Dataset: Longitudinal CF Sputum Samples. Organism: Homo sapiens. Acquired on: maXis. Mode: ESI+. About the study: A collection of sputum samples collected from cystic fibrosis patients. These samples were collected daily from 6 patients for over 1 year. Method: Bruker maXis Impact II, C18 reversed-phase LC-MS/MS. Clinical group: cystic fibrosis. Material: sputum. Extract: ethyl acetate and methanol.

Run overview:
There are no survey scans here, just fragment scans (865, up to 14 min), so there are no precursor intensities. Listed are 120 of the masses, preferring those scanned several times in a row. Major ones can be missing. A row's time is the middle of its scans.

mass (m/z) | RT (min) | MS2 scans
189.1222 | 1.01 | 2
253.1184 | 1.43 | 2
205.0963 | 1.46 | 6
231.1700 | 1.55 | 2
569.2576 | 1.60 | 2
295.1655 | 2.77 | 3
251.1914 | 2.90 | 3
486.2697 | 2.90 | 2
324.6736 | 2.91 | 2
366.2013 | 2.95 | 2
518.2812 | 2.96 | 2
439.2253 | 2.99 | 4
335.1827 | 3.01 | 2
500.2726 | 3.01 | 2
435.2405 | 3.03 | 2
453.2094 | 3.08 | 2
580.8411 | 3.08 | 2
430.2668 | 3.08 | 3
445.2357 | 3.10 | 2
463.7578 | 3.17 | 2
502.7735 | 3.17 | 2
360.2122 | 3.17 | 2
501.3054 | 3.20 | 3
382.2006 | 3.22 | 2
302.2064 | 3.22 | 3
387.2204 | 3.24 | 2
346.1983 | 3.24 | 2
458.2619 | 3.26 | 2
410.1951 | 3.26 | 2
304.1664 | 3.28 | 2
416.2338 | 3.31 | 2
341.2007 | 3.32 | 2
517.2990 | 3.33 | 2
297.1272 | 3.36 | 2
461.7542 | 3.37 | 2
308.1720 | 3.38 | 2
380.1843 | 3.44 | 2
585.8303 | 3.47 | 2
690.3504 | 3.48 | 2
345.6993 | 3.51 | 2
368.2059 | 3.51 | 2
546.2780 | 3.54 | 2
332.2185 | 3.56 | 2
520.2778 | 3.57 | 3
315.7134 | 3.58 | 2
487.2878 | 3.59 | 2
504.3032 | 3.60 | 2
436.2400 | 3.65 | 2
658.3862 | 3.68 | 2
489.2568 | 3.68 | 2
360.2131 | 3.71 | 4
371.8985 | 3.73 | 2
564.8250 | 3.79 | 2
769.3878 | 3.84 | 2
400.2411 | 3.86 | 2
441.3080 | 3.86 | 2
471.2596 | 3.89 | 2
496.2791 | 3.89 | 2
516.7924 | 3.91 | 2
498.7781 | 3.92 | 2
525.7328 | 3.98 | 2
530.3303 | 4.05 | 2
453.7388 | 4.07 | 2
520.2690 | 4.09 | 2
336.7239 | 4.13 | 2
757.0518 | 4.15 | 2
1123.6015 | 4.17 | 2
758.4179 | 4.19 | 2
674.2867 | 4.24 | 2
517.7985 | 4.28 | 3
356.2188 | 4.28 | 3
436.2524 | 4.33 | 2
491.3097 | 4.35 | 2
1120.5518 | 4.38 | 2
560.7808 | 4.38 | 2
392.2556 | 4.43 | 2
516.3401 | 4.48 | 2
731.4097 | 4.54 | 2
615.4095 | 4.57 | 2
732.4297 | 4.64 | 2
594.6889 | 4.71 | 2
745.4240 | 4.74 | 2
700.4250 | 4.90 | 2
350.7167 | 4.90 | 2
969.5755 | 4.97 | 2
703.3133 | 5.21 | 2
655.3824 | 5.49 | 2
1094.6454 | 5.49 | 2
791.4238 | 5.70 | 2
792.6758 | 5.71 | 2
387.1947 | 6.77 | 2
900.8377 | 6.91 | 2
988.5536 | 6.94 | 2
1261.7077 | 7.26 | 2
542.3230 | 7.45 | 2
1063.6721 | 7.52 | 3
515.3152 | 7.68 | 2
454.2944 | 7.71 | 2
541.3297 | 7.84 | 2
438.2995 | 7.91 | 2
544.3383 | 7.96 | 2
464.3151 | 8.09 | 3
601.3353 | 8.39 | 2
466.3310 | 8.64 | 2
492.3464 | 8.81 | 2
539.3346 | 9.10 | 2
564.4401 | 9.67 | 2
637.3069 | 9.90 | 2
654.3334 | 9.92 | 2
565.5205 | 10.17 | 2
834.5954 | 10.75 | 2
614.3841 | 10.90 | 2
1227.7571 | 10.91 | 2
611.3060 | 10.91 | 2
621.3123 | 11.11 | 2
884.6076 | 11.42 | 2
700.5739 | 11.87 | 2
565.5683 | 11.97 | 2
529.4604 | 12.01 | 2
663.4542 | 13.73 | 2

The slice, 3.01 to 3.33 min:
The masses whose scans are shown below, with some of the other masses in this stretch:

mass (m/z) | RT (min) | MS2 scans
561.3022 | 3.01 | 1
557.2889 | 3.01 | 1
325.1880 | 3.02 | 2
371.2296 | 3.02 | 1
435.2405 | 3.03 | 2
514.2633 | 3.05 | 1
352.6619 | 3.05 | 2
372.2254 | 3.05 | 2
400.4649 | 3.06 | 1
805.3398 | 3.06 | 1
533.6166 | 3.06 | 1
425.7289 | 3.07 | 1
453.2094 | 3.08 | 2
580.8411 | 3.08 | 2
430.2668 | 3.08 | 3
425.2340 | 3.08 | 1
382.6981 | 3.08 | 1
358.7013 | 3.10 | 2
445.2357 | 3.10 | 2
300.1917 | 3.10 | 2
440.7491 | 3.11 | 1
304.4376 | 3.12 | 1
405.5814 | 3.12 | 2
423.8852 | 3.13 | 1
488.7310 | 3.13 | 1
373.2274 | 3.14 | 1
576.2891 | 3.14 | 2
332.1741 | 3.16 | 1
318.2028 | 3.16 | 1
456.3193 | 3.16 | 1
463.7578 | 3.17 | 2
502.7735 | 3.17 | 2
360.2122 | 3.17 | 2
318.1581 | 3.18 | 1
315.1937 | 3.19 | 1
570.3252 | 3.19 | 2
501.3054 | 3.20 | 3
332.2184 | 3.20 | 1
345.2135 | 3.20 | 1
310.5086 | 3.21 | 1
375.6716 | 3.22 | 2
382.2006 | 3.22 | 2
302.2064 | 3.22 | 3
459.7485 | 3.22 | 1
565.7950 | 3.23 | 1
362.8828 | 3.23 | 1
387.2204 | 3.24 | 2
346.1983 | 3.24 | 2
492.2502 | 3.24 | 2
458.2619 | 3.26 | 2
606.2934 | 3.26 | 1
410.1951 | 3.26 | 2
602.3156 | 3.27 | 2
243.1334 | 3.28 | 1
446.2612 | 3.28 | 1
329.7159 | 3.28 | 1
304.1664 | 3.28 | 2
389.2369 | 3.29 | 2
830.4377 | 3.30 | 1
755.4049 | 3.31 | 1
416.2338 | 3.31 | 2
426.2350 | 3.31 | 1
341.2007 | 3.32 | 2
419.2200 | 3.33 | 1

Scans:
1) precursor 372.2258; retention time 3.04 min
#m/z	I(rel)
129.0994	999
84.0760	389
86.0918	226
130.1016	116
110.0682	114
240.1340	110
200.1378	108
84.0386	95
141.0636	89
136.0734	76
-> Best ion formula, uncertain: C15H34NO9+. The call may need more than this one scan.

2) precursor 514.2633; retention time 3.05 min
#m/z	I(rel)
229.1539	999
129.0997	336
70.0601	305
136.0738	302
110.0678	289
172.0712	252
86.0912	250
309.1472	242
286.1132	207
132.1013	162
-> No annotation.

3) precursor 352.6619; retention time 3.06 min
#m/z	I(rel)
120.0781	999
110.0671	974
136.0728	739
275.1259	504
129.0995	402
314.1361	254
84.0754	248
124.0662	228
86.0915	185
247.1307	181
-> Unknown.

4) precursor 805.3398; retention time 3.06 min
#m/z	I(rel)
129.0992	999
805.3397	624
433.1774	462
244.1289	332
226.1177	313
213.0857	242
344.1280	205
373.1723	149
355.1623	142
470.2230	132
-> Best ion formula, uncertain: C32H53N8O14S+.
Peak formulas, by exact mass:
213.0857 C9H13N2O4+
226.1177 C10H16N3O3+
805.3397 C32H53N8O14S+ precursor

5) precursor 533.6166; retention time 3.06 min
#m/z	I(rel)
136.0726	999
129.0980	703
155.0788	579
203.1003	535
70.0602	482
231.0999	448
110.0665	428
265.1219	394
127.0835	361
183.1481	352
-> No annotation.

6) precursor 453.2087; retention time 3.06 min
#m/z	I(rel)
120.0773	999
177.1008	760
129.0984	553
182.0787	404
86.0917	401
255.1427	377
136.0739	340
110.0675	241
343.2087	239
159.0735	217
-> Unassigned.

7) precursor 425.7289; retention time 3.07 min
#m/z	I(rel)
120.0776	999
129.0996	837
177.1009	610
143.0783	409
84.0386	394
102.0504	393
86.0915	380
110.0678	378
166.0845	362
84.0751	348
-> No confident match or formula.

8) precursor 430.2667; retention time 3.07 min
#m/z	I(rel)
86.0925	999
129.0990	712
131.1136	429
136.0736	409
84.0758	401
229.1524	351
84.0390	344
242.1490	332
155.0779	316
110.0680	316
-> Best ion formula, uncertain: C19H36N5O6+.

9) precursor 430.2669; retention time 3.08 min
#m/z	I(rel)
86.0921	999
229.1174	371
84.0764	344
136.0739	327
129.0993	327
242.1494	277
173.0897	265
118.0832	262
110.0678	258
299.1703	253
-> Best ion formula, uncertain: C19H36N5O6+.

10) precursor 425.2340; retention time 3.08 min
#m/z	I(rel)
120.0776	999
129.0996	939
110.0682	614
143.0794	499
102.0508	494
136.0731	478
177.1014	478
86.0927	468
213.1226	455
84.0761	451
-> Unassigned.

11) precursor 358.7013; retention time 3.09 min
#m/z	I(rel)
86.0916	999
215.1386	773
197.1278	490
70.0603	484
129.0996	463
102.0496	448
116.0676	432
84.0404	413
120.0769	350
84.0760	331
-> No annotation.

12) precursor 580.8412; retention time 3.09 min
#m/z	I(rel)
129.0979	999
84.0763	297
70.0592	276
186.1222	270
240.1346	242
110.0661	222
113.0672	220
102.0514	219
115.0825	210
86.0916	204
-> Unassigned.

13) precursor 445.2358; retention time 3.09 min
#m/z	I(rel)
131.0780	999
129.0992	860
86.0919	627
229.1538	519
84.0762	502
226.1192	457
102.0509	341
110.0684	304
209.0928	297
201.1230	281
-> Unknown.

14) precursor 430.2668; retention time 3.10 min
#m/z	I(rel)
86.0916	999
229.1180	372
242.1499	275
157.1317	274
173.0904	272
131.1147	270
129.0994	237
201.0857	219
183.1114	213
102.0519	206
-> Best ion formula, uncertain: C19H36N5O6+.
Peak formulas, by exact mass:
201.0857 C8H13N2O4+
229.1180 C10H17N2O4+
242.1499 C11H20N3O3+

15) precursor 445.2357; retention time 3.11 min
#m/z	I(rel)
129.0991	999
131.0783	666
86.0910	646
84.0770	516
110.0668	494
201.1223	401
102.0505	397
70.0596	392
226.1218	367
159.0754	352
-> By mass alone: 159.0754 C6H11N2O3+.

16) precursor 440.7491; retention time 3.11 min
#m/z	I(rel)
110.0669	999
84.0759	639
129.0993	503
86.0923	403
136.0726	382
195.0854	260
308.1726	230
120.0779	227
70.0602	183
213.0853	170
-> Unassigned.

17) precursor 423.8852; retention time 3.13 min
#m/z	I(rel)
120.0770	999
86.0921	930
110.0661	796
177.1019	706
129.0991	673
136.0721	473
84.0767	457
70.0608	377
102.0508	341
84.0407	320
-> No confident match or formula.

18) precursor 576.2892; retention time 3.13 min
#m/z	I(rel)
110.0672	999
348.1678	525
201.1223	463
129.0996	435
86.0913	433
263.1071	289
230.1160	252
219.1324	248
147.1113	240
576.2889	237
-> Unknown.

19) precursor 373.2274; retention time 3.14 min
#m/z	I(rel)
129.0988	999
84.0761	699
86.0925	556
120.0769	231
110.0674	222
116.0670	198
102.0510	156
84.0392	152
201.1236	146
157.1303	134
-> Unknown.

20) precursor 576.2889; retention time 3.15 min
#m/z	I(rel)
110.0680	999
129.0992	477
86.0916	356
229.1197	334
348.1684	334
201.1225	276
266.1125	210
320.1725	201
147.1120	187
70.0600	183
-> By mass alone: 147.1120 C6H15N2O2+.

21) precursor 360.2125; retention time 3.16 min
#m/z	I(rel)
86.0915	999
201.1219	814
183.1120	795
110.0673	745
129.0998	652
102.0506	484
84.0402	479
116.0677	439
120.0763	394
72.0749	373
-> Best ion formula, uncertain: C16H30N3O6+. This scan alone may not settle the call.

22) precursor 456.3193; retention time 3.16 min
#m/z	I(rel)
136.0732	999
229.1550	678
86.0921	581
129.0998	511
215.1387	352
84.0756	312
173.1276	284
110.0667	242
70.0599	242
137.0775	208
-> Best ion formula, uncertain: C22H42N5O5+.
Peak formulas, by exact mass:
173.1276 C8H17N2O2+
215.1387 C10H19N2O3+
229.1550 C11H21N2O3+
Chance of each structure for C22H41N5O5 [M+H]+:
CC(C)CC(NC(=O)C1CCCN1C(=O)C(NC(=O)C(N)CCCCN)C(C)C)C(=O)O (in silico) 0.05
CCC(C)C(NC(=O)C1CCCN1C(=O)C(NC(=O)C(N)CCCCN)C(C)C)C(=O)O (in silico) 0.05
none of these 0.90

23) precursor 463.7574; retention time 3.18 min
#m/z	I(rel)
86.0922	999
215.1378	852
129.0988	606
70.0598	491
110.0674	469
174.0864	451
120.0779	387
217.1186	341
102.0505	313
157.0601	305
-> By mass alone: 174.0864 C6H12N3O3+, 157.0601 C6H9N2O3+.

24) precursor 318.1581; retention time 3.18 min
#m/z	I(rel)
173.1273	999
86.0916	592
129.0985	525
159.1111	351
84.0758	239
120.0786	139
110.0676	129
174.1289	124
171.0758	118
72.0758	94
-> By mass alone: 171.0758 C7H11N2O3+.

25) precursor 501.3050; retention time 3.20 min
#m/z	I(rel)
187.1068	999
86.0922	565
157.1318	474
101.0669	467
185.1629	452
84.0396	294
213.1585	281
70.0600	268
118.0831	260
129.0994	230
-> Best ion formula, uncertain: C22H41N6O7+. The call may need more than this one scan.
Peak formulas, by exact mass:
187.1068 C8H15N2O3+
213.1585 C11H21N2O2+

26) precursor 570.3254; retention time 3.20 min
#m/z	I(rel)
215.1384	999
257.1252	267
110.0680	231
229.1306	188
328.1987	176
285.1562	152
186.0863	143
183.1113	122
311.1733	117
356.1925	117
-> Best ion formula, uncertain: C25H44N7O8+. The call may need more than this one scan.
Peak formulas, by exact mass:
186.0863 C7H12N3O3+
215.1384 C10H19N2O3+
356.1925 C15H26N5O5+

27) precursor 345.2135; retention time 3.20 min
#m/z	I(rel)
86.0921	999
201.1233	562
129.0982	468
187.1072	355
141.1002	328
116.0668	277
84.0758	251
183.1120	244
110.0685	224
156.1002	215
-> Not annotated.

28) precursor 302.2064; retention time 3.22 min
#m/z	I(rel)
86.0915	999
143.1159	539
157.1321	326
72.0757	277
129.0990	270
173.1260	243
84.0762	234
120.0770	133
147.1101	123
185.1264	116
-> Unassigned.

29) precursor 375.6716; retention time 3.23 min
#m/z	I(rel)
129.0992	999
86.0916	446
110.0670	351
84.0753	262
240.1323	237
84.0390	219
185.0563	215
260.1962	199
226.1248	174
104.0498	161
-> By mass alone: 104.0498 C7H6N+.

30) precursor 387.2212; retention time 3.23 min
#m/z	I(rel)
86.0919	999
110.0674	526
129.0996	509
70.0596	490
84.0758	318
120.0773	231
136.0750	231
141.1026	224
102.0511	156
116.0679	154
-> By mass alone: 141.1026 C7H13N2O+.

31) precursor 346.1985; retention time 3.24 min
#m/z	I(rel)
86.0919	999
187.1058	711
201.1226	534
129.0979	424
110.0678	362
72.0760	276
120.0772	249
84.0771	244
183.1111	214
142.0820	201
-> Composition C15H28N3O6+; not identified further. This scan alone may not settle the call. Much of the strong signal is not assigned to this ion.

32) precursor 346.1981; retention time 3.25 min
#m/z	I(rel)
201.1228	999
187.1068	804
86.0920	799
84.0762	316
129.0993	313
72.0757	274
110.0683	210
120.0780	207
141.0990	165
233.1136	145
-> Composition C15H28N3O6+; not identified further. This scan alone may not settle the call.

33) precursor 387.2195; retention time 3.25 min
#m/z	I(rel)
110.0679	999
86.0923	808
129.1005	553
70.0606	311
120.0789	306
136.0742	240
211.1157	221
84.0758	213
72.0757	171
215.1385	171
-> Unknown.

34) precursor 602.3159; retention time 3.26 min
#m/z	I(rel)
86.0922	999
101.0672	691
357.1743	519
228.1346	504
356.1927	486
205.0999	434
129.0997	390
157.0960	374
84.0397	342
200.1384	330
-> Best ion formula, uncertain: C25H44N7O10+. The call may need more than this one scan.
Peak formulas, by exact mass:
157.0960 C7H13N2O2+
200.1384 C9H18N3O2+
205.0999 C16H13+
228.1346 C10H18N3O3+

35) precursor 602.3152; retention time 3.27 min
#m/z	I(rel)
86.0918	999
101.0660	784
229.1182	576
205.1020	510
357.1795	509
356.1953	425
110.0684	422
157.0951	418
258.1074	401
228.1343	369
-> Best ion formula, uncertain: C25H44N7O10+. The call may need more than this one scan.
Peak formulas, by exact mass:
228.1343 C10H18N3O3+
258.1074 C10H16N3O5+
357.1795 C17H27NO7+•

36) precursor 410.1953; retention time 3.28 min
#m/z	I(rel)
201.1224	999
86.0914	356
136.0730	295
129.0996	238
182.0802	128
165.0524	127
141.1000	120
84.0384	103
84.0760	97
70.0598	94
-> C19H28N3O7+; most likely C19H27N3O7 as [M+H]+. No structure assigned. This scan alone may not settle the call.
Peak formulas, by exact mass:
165.0524 C7H7N3O2+•
182.0802 C9H12NO3+

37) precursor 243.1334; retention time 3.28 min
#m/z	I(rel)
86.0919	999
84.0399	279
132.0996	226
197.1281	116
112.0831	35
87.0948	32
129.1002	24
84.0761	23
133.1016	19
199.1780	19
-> Composition C11H19N2O4+; not identified further. This scan alone may not settle the call. Much of the strong signal is not assigned to this ion.

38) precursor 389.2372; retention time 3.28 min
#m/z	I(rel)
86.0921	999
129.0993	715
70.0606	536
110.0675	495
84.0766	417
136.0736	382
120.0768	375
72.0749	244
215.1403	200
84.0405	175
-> No annotation.

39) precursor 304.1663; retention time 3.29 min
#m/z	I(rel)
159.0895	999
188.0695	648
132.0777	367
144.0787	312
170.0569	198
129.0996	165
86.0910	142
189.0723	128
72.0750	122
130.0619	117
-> [M+H]+ of C16H21N3O3; a weak lead is Val-trp, CC(C)C(N)C(=O)NC(Cc1c[nH]c2ccccc12)C(=O)O or something close to it. Likely class: Carboxylic acids and derivatives.
Peak formulas, by exact mass:
188.0695 C11H10NO2+

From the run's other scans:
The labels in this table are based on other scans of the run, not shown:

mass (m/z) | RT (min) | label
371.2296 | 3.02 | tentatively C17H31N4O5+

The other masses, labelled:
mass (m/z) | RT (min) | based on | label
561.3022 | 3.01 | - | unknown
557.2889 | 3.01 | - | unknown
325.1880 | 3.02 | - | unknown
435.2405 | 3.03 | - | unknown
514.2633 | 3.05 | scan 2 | unknown
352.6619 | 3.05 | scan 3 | unknown
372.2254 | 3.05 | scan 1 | tentatively C15H34NO9+
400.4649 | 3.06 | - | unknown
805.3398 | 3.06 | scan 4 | tentatively C32H53N8O14S+
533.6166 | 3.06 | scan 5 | unknown
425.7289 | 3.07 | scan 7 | unknown
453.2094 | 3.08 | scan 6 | unknown
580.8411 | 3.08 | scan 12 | unknown
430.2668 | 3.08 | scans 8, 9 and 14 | tentatively C19H36N5O6+
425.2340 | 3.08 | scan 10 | unknown
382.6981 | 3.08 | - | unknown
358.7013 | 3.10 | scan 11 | unknown
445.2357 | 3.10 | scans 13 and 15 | unknown
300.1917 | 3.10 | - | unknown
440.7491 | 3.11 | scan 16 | unknown
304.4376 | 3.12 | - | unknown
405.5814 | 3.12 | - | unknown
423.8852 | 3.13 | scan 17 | unknown
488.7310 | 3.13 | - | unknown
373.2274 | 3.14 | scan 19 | unknown
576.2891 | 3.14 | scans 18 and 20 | unknown
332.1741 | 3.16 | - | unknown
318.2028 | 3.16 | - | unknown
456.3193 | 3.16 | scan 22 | tentatively C22H42N5O5+
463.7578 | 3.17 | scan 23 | unknown
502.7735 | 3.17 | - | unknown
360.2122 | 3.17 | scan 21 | tentatively C16H30N3O6+
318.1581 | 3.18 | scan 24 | unknown
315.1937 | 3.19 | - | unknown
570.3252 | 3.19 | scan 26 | tentatively C25H44N7O8+
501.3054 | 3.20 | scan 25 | tentatively C22H41N6O7+
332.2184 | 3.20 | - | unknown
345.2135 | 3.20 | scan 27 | unknown
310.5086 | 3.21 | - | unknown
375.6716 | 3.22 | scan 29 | unknown
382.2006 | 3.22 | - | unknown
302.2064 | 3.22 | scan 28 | unknown
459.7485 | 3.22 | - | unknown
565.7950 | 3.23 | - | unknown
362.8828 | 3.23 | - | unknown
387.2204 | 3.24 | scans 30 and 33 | unknown
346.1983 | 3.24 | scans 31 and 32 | probably C15H28N3O6+ (the spectrum may be mixed)
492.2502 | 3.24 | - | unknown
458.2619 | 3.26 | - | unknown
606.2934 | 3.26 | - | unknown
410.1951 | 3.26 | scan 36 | probably C19H27N3O7 [M+H]+
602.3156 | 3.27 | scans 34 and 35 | tentatively C25H44N7O10+
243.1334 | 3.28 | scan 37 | probably C11H19N2O4+ (the spectrum may be mixed)
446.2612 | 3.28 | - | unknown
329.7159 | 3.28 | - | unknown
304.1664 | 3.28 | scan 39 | tentatively Val-trp or an isomer, C16H21N3O3 [M+H]+
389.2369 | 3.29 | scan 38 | unknown
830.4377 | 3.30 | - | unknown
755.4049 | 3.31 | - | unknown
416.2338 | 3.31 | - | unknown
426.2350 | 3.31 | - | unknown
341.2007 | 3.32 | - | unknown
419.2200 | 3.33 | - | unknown